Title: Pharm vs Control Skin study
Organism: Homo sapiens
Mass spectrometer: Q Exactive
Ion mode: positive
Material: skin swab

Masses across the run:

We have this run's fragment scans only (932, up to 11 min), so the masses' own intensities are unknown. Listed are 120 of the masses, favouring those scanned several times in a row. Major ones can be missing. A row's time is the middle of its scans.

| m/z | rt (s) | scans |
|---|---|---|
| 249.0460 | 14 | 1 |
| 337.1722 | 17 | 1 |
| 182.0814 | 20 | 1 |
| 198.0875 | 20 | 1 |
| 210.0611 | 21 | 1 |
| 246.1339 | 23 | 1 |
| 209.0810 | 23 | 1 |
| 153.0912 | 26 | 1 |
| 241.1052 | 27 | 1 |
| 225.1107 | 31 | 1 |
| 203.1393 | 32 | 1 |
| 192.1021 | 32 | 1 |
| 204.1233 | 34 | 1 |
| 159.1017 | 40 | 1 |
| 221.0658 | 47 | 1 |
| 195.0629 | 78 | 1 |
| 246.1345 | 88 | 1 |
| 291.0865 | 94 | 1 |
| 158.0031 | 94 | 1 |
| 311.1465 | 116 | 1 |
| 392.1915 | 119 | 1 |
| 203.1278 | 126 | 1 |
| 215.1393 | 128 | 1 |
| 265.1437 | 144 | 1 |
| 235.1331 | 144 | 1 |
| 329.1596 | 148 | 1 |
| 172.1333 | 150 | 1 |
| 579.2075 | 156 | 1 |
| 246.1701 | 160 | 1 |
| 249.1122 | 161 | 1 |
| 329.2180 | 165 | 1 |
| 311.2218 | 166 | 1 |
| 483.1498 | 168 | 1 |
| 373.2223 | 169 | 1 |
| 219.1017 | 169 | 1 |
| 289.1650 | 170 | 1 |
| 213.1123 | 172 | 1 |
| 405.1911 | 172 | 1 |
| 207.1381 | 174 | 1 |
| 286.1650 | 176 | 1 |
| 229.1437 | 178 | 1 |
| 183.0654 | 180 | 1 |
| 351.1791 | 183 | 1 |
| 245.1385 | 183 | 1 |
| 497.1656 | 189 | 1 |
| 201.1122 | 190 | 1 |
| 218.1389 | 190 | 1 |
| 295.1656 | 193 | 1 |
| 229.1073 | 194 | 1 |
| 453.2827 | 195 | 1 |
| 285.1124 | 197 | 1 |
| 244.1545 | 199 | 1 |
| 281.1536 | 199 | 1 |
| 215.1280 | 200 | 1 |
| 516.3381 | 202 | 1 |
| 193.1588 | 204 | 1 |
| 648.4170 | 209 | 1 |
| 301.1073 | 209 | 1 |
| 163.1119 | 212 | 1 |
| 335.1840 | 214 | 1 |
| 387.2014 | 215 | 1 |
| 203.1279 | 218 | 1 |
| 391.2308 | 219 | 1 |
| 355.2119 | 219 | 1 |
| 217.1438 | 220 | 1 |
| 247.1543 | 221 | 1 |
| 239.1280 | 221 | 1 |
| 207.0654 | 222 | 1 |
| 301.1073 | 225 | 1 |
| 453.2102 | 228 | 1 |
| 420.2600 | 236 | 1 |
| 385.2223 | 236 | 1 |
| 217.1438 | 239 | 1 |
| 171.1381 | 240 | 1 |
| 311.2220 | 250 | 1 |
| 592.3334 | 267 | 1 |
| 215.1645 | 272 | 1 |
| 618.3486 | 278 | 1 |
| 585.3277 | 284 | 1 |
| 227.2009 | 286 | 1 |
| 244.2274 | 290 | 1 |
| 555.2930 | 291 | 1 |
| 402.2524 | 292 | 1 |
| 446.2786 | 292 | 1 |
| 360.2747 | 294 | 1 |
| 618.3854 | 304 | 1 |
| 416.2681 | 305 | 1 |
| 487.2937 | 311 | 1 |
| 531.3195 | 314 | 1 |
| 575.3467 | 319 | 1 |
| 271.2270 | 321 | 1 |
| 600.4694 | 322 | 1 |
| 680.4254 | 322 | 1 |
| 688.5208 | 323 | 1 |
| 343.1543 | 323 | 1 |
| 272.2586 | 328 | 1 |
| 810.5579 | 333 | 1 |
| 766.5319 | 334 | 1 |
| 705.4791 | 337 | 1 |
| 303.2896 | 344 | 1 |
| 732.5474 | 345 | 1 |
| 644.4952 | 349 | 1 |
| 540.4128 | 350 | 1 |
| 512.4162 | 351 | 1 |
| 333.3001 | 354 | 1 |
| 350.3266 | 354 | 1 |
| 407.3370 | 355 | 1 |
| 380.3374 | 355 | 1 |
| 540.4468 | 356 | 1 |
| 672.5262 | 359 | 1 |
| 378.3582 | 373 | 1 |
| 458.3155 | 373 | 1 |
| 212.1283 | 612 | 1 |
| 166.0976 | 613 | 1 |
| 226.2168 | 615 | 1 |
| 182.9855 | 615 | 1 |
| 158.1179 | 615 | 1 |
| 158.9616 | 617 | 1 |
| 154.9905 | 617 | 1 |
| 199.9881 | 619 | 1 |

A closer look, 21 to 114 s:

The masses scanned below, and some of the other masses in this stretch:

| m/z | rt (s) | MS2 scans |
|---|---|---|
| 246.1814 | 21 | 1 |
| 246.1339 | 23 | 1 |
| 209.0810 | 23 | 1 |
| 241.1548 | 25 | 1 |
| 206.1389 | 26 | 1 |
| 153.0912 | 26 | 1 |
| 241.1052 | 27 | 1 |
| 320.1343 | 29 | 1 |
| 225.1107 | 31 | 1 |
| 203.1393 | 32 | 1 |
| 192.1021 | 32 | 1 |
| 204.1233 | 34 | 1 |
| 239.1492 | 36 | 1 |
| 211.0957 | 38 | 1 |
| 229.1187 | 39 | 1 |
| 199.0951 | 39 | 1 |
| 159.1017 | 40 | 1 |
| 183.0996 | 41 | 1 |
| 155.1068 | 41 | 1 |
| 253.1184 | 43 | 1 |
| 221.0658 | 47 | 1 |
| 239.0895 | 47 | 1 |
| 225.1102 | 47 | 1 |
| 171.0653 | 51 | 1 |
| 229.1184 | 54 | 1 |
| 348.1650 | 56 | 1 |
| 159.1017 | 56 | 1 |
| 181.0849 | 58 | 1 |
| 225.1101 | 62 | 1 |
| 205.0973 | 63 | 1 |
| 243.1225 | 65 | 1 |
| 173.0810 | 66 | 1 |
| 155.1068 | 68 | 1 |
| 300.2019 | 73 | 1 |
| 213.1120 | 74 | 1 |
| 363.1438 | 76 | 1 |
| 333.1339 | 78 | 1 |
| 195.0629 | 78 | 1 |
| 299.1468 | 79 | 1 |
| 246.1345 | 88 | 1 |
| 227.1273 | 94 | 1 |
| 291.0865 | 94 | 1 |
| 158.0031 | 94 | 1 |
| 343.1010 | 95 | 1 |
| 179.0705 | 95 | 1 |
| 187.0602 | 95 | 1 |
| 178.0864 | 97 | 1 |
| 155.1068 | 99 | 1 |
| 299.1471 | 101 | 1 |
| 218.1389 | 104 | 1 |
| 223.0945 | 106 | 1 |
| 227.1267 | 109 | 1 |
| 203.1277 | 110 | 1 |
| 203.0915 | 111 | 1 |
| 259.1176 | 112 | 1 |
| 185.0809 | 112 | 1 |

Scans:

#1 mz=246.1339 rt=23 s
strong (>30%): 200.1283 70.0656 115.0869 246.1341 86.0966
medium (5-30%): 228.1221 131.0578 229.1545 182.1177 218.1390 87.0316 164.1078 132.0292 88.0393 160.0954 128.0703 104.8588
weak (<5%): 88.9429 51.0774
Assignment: Ion C11H20NO5+, likely [M+H]+ of C11H19NO5; structure open. Class: Carboxylic acids and derivatives.
Assigned peaks:
  246.1341 precursor
  218.1390 C10H20NO4+
  200.1283 C10H18NO3+
  182.1177 C10H16NO2+
  164.1078 C10H14NO+
  132.0292 C4H6NO4+
  128.0703 C6H10NO2+
  88.0393 C3H6NO2+
  86.0966 C5H12N+
  70.0656 C4H8N+
Possible structures for C11H19NO5 [M+H]+ (probability):
  CC(C)CC(C(=O)O)N1CC(O)CC1C(=O)O 16%
  CC(=O)CC(NC(CC(C)C)C(=O)O)C(=O)O (in silico) 12%
  none of these 72%

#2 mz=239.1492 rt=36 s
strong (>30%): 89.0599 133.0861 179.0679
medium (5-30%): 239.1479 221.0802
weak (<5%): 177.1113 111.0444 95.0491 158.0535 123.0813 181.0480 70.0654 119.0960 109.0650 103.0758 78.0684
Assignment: Tentatively pentaethylene glycol, OCCOCCOCCOCCOCCO (C10H22O6, [M+H]+).
Assigned peaks:
  239.1479 precursor
  133.0861 C6H13O3+
  89.0599 C4H9O2+
Possible structures for C10H22O6 [M+H]+ (probability):
  pentaethylene glycol, OCCOCCOCCOCCOCCO 52%
  none of these 48%

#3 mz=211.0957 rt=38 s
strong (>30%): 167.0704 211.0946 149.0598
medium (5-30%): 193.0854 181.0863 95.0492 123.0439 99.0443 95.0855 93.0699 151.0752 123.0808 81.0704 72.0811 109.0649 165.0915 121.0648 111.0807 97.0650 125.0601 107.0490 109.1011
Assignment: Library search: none. No confident formula. Losses from the precursor: H2O to 193.0854, CH2O to 181.0863. Small ions: 167.0704 C9H11O3+, 165.0915 C10H13O2+, 125.0601 C7H9O2+, 123.0808 C8H11O+, 123.0439 C7H7O2+, 121.0648 C8H9O+, 111.0807 C7H11O+, 109.1011 C8H13+, 109.0649 C7H9O+, 107.0490 C7H7O+, 99.0443 C5H7O2+, 97.0650 C6H9O+, 95.0855 C7H11+, 95.0492 C6H7O+, 93.0699 C7H9+, 81.0704 C6H9+, 72.0811 C4H10N+.

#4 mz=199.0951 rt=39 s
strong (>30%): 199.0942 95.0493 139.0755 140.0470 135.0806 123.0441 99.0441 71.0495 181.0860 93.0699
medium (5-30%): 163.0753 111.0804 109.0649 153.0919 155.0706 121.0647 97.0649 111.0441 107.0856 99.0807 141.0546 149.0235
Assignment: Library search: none. No confident formula. Small ions: 155.0706 C8H11O3+, 141.0546 C7H9O3+, 139.0755 C8H11O2+, 135.0806 C9H11O+, 123.0441 C7H7O2+, 121.0647 C8H9O+, 111.0804 C7H11O+, 111.0441 C6H7O2+, 109.0649 C7H9O+, 107.0856 C8H11+, 99.0807 C6H11O+, 99.0441 C5H7O2+, 97.0649 C6H9O+, 95.0493 C6H7O+, 93.0699 C7H9+, 71.0495 C4H7O+.

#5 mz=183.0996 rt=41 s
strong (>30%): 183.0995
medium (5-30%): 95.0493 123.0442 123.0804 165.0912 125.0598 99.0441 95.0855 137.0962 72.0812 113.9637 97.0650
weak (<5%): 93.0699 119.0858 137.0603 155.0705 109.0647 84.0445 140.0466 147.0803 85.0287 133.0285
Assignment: Best ion formula, uncertain: C6H11N6O+. This scan alone may not settle the call.

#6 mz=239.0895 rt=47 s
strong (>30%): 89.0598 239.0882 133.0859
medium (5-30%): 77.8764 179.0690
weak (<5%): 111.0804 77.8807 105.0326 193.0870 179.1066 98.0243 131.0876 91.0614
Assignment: Ion C10H16NaO5+, likely [M+Na]+ of C10H16O5; structure open. This scan alone may not settle the call.
Assigned peaks:
  239.0882 precursor
  179.0690 C8H12NaO3+
  133.0859 C6H13O3+
  111.0804 C7H11O+
  89.0598 C4H9O2+

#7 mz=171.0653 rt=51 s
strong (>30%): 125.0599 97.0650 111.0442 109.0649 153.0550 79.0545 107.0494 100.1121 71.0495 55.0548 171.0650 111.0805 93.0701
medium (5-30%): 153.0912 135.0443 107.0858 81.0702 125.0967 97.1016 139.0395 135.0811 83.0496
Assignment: Ion C8H11O4+, likely [M+H]+ of C8H10O4; structure open.
Assigned peaks:
  171.0650 precursor
  153.0550 C8H9O3+
  139.0395 C7H7O3+
  135.0443 C8H7O2+
  125.0599 C7H9O2+
  111.0442 C6H7O2+
  109.0649 C7H9O+
  107.0494 C7H7O+
  97.0650 C6H9O+
  93.0701 C7H9+
  83.0496 C5H7O+
  81.0702 C6H9+
  79.0545 C6H7+
  71.0495 C4H7O+
  55.0548 C4H7+
Possible structures for C8H10O4 [M+H]+ (probability):
  3,4-dihydroxyphenylglycol, OCC(O)c1ccc(O)c(O)c1 7%
  1,6-dihydroxy-2-methylcyclohexa-2,4-dienecarboxylic acid, CC1=CC=CC(O)C1(O)C(=O)O 3%
  none of these 90%

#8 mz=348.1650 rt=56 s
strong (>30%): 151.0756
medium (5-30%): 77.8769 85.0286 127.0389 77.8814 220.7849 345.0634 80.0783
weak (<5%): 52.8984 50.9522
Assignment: Best ion formula, uncertain: C15H26NO8+. This scan alone may not settle the call.
Assigned peaks:
  151.0756 C9H11O2+
  127.0389 C6H7O3+
  85.0286 C4H5O2+
Possible structures for C15H22O8 [M+NH4]+ (probability):
  1-(p-Hydroxyphenyl)propylene glycol 4'-glucoside, CC(O)C(O)c1ccc(OC2OC(CO)C(O)C(O)C2O)cc1 12%
  none of these 88%

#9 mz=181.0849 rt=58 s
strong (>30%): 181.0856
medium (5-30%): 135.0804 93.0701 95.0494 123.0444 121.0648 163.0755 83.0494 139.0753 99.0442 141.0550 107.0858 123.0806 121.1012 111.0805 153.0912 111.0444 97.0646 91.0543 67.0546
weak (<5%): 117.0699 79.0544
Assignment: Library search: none. No confident formula. Losses from the precursor: H2O to 163.0755, C2H2O to 139.0753, CH2O2 to 135.0804, C2H4O2 to 121.0648. Small ions: 153.0912 C9H13O2+, 141.0550 C7H9O3+, 135.0804 C9H11O+, 123.0806 C8H11O+, 123.0444 C7H7O2+, 121.1012 C9H13+, 121.0648 C8H9O+, 117.0699 C9H9+, 111.0805 C7H11O+, 111.0444 C6H7O2+, 107.0858 C8H11+, 99.0442 C5H7O2+, 97.0646 C6H9O+, 95.0494 C6H7O+, 93.0701 C7H9+, 91.0543 C7H7+, 83.0494 C5H7O+, 79.0544 C6H7+, 67.0546 C5H7+.

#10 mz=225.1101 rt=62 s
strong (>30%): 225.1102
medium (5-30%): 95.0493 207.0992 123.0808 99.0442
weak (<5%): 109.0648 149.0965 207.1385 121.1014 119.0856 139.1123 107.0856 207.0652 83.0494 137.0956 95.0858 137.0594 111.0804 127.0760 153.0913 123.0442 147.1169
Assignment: Best ion formula, uncertain: C10H18NaO4+. This spectrum alone may not be enough to confirm it.
Assigned peaks:
  225.1102 precursor
  207.0992 C10H16NaO3+
  153.0913 C9H13O2+
  149.0965 C10H13O+
  139.1123 C9H15O+
  137.0956 C9H13O+
  137.0594 C8H9O2+
  127.0760 C7H11O2+
  123.0808 C8H11O+
  123.0442 C7H7O2+
  121.1014 C9H13+
  119.0856 C9H11+
  111.0804 C7H11O+
  109.0648 C7H9O+
  107.0856 C8H11+
  99.0442 C5H7O2+
  95.0858 C7H11+
  95.0493 C6H7O+
  83.0494 C5H7O+

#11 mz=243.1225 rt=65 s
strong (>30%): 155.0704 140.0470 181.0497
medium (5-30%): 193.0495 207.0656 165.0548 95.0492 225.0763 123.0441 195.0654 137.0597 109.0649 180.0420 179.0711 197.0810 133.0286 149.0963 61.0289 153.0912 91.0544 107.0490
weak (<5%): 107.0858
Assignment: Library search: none. Formula candidates: C12H19O5+, score 0.85. Top candidate: [M+H]+ of C12H18O5. If C12H19O5+: peaks explained: 197.0810 C10H13O4+, 195.0654 C10H11O4+, 181.0497 C9H9O4+, 179.0711 C10H11O3+, 165.0548 C9H9O3+, 155.0704 C8H11O3+, 153.0912 C9H13O2+, 149.0963 C10H13O+, 137.0597 C8H9O2+, 133.0286 C8H5O2+, 123.0441 C7H7O2+, 109.0649 C7H9O+, 107.0858 C8H11+, 107.0490 C7H7O+, 95.0492 C6H7O+, 91.0544 C7H7+, 61.0289 C2H5O2+.

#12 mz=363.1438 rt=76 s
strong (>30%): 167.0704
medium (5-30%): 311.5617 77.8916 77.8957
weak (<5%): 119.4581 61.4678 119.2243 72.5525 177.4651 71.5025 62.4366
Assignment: Best ion formula, uncertain: C19H23O7+.
Assigned peaks:
  167.0704 C9H11O3+

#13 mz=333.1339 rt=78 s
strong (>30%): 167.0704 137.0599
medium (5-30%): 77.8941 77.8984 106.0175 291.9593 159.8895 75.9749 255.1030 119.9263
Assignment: The ion is C18H21O6+. This scan alone may not settle the call.
Assigned peaks:
  167.0704 C9H11O3+
  137.0599 C8H9O2+

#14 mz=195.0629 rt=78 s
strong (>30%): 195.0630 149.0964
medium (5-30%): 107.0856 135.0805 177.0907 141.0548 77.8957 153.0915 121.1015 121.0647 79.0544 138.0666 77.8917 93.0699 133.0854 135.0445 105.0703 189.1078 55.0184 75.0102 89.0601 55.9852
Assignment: Best ion formula, uncertain: C8H12NaO4+.

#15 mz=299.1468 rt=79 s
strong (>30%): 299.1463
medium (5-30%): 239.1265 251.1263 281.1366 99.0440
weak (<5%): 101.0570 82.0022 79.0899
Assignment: Ion C13H24NaO6+, likely [M+Na]+ of C13H24O6; structure open.
Assigned peaks:
  299.1463 precursor
  281.1366 C13H22NaO5+
  251.1263 C12H20NaO4+
  239.1265 C11H20NaO4+
  99.0440 C5H7O2+

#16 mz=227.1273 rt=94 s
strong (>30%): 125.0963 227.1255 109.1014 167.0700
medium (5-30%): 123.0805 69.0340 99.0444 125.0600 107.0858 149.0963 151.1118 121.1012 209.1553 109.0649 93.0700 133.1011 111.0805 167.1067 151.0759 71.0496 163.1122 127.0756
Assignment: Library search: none. No confident formula. Losses from the precursor: C2H4O2 to 167.1067, CH2O2 + H2O to 163.1122. Small ions: 163.1122 C11H15O+, 151.1118 C10H15O+, 151.0759 C9H11O2+, 149.0963 C10H13O+, 133.1011 C10H13+, 127.0756 C7H11O2+, 125.0963 C8H13O+, 125.0600 C7H9O2+, 123.0805 C8H11O+, 121.1012 C9H13+, 111.0805 C7H11O+, 109.1014 C8H13+, 109.0649 C7H9O+, 107.0858 C8H11+, 99.0444 C5H7O2+, 93.0700 C7H9+, 71.0496 C4H7O+, 69.0340 C4H5O+.

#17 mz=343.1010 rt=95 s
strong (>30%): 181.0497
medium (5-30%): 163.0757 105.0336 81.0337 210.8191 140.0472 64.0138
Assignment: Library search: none. Formula candidates: C13H20NaO9+, score 0.19; C19H19O4S+, score 0.14. Small ions: 81.0337 C5H5O+.

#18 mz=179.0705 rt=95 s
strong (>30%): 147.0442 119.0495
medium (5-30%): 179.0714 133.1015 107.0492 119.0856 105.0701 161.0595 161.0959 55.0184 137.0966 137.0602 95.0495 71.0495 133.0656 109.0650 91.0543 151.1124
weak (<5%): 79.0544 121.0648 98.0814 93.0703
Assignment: Tentatively Methyl 4-hydroxycinnamate, COC(=O)C=Cc1ccc(O)cc1 or a related isomer (C10H10O3, [M+H]+).
Assigned peaks:
  179.0714 precursor
  161.0595 C10H9O2+
  147.0442 C9H7O2+
  137.0602 C8H9O2+
  133.0656 C9H9O+
  121.0648 C8H9O+
  119.0495 C8H7O+
  109.0650 C7H9O+
  107.0492 C7H7O+
  105.0701 C8H9+
  95.0495 C6H7O+
  93.0703 C7H9+
  91.0543 C7H7+
  79.0544 C6H7+
  71.0495 C4H7O+
  55.0184 C3H3O+
Possible structures for C10H10O3 [M+H]+ (probability):
  Methyl 4-hydroxycinnamate, COC(=O)C=Cc1ccc(O)cc1 39%
  Coniferyl aldehyde, COc1cc(C=CC=O)ccc1O 7%
  none of these 54%

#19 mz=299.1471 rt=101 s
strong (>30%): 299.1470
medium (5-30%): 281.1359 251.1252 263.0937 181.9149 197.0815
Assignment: Ion C13H24NaO6+, likely [M+Na]+ of C13H24O6; structure open. This scan alone may not settle the call.
Assigned peaks:
  299.1470 precursor
  281.1359 C13H22NaO5+
  251.1252 C12H20NaO4+
  197.0815 C10H13O4+

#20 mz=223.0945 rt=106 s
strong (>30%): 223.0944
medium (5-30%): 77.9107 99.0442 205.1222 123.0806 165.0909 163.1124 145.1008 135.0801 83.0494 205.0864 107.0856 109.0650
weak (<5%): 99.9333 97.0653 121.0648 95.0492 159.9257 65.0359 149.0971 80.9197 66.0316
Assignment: Ion C10H16NaO4+, likely [M+Na]+ of C10H16O4; structure open. This scan alone may not settle the call.
Assigned peaks:
  223.0944 precursor
  165.0909 C10H13O2+
  149.0971 C10H13O+
  135.0801 C9H11O+
  123.0806 C8H11O+
  121.0648 C8H9O+
  109.0650 C7H9O+
  107.0856 C8H11+
  99.0442 C5H7O2+
  97.0653 C6H9O+
  95.0492 C6H7O+
  83.0494 C5H7O+

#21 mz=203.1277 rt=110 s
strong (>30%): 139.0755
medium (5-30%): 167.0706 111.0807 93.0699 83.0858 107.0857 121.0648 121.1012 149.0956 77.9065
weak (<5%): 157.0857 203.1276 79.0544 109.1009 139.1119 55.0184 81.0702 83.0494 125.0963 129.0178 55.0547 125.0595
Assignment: Tentatively Sebacic acid, O=C(O)CCCCCCCCC(=O)O or a related isomer (C10H18O4, [M+H]+).
Assigned peaks:
  203.1276 precursor
  149.0956 C10H13O+
  139.0755 C8H11O2+
  121.1012 C9H13+
  121.0648 C8H9O+
  111.0807 C7H11O+
  107.0857 C8H11+
  93.0699 C7H9+
  83.0858 C6H11+
Possible structures for C10H18O4 [M+H]+ (probability):
  Sebacic acid, O=C(O)CCCCCCCCC(=O)O 43%
  none of these 57%

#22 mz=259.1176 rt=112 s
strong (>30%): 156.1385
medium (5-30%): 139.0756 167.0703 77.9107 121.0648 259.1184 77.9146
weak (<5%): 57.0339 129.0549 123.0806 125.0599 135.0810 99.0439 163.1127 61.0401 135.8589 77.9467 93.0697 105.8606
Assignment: The ion is C12H19O6+. This scan alone may not settle the call. Some main peaks are unassigned, so the spectrum may be mixed.

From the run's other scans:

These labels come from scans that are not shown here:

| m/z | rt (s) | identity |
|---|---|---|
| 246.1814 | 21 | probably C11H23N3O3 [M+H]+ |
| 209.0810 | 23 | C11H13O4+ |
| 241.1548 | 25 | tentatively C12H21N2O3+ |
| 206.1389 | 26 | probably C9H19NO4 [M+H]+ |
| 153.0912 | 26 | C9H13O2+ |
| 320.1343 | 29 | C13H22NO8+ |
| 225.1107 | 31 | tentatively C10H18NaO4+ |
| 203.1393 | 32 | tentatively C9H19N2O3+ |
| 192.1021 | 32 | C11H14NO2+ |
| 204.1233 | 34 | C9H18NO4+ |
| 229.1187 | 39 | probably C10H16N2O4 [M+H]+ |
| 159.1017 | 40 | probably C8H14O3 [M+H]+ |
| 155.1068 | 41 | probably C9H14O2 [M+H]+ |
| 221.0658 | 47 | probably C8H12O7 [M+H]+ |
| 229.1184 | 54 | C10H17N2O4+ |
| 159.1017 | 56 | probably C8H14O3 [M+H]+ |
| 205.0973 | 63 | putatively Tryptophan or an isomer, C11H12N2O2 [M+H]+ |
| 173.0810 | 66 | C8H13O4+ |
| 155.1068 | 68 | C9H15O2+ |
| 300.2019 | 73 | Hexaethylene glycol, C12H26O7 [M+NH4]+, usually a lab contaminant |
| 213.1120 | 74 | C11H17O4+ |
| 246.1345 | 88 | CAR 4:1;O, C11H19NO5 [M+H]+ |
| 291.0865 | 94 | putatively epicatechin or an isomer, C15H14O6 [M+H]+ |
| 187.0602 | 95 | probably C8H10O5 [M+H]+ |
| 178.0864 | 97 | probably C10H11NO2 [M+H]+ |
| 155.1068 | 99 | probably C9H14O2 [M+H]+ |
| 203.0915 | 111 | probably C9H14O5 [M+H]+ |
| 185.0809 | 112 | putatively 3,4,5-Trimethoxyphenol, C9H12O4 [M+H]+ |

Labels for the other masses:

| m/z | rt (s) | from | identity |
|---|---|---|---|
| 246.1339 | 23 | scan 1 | probably C11H19NO5 [M+H]+ |
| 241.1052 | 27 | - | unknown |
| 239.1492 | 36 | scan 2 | tentatively pentaethylene glycol, C10H22O6 [M+H]+, usually a lab contaminant |
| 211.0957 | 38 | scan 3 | unknown |
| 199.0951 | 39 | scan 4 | unknown |
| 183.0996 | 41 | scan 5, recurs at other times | tentatively C6H11N6O+ (perhaps background, or a peak's tail) |
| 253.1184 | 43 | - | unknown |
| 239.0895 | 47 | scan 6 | probably C10H16O5 [M+Na]+ |
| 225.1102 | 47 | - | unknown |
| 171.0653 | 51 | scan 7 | probably C8H10O4 [M+H]+ |
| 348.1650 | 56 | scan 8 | tentatively C15H26NO8+ |
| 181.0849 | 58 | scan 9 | unknown |
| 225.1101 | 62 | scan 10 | tentatively C10H18NaO4+ |
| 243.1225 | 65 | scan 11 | unknown |
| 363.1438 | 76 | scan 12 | tentatively C19H23O7+ |
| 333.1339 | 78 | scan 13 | probably C18H21O6+ |
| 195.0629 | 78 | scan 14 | tentatively C8H12NaO4+ |
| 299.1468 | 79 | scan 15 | probably C13H24O6 [M+Na]+ |
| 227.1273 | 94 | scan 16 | unknown |
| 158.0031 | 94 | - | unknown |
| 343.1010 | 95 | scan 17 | unknown |
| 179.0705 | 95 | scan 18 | tentatively Methyl 4-hydroxycinnamate or an isomer, C10H10O3 [M+H]+ |
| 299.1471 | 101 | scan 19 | probably C13H24O6 [M+Na]+ |
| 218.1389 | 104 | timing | probably [M+NH4]+ of the molecule that gives 223.0945 (C10H16O4) |
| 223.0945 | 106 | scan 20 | probably C10H16O4 [M+Na]+ |
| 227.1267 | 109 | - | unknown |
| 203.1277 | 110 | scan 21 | tentatively Sebacic acid or an isomer, C10H18O4 [M+H]+ |
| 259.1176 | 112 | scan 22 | probably C12H19O6+ (the spectrum may be mixed) |

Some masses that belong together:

- At 106 s, 2 masses probably come from one molecule, C10H16O4: 223.0945 [M+Na]+ and 218.1389 [M+NH4]+.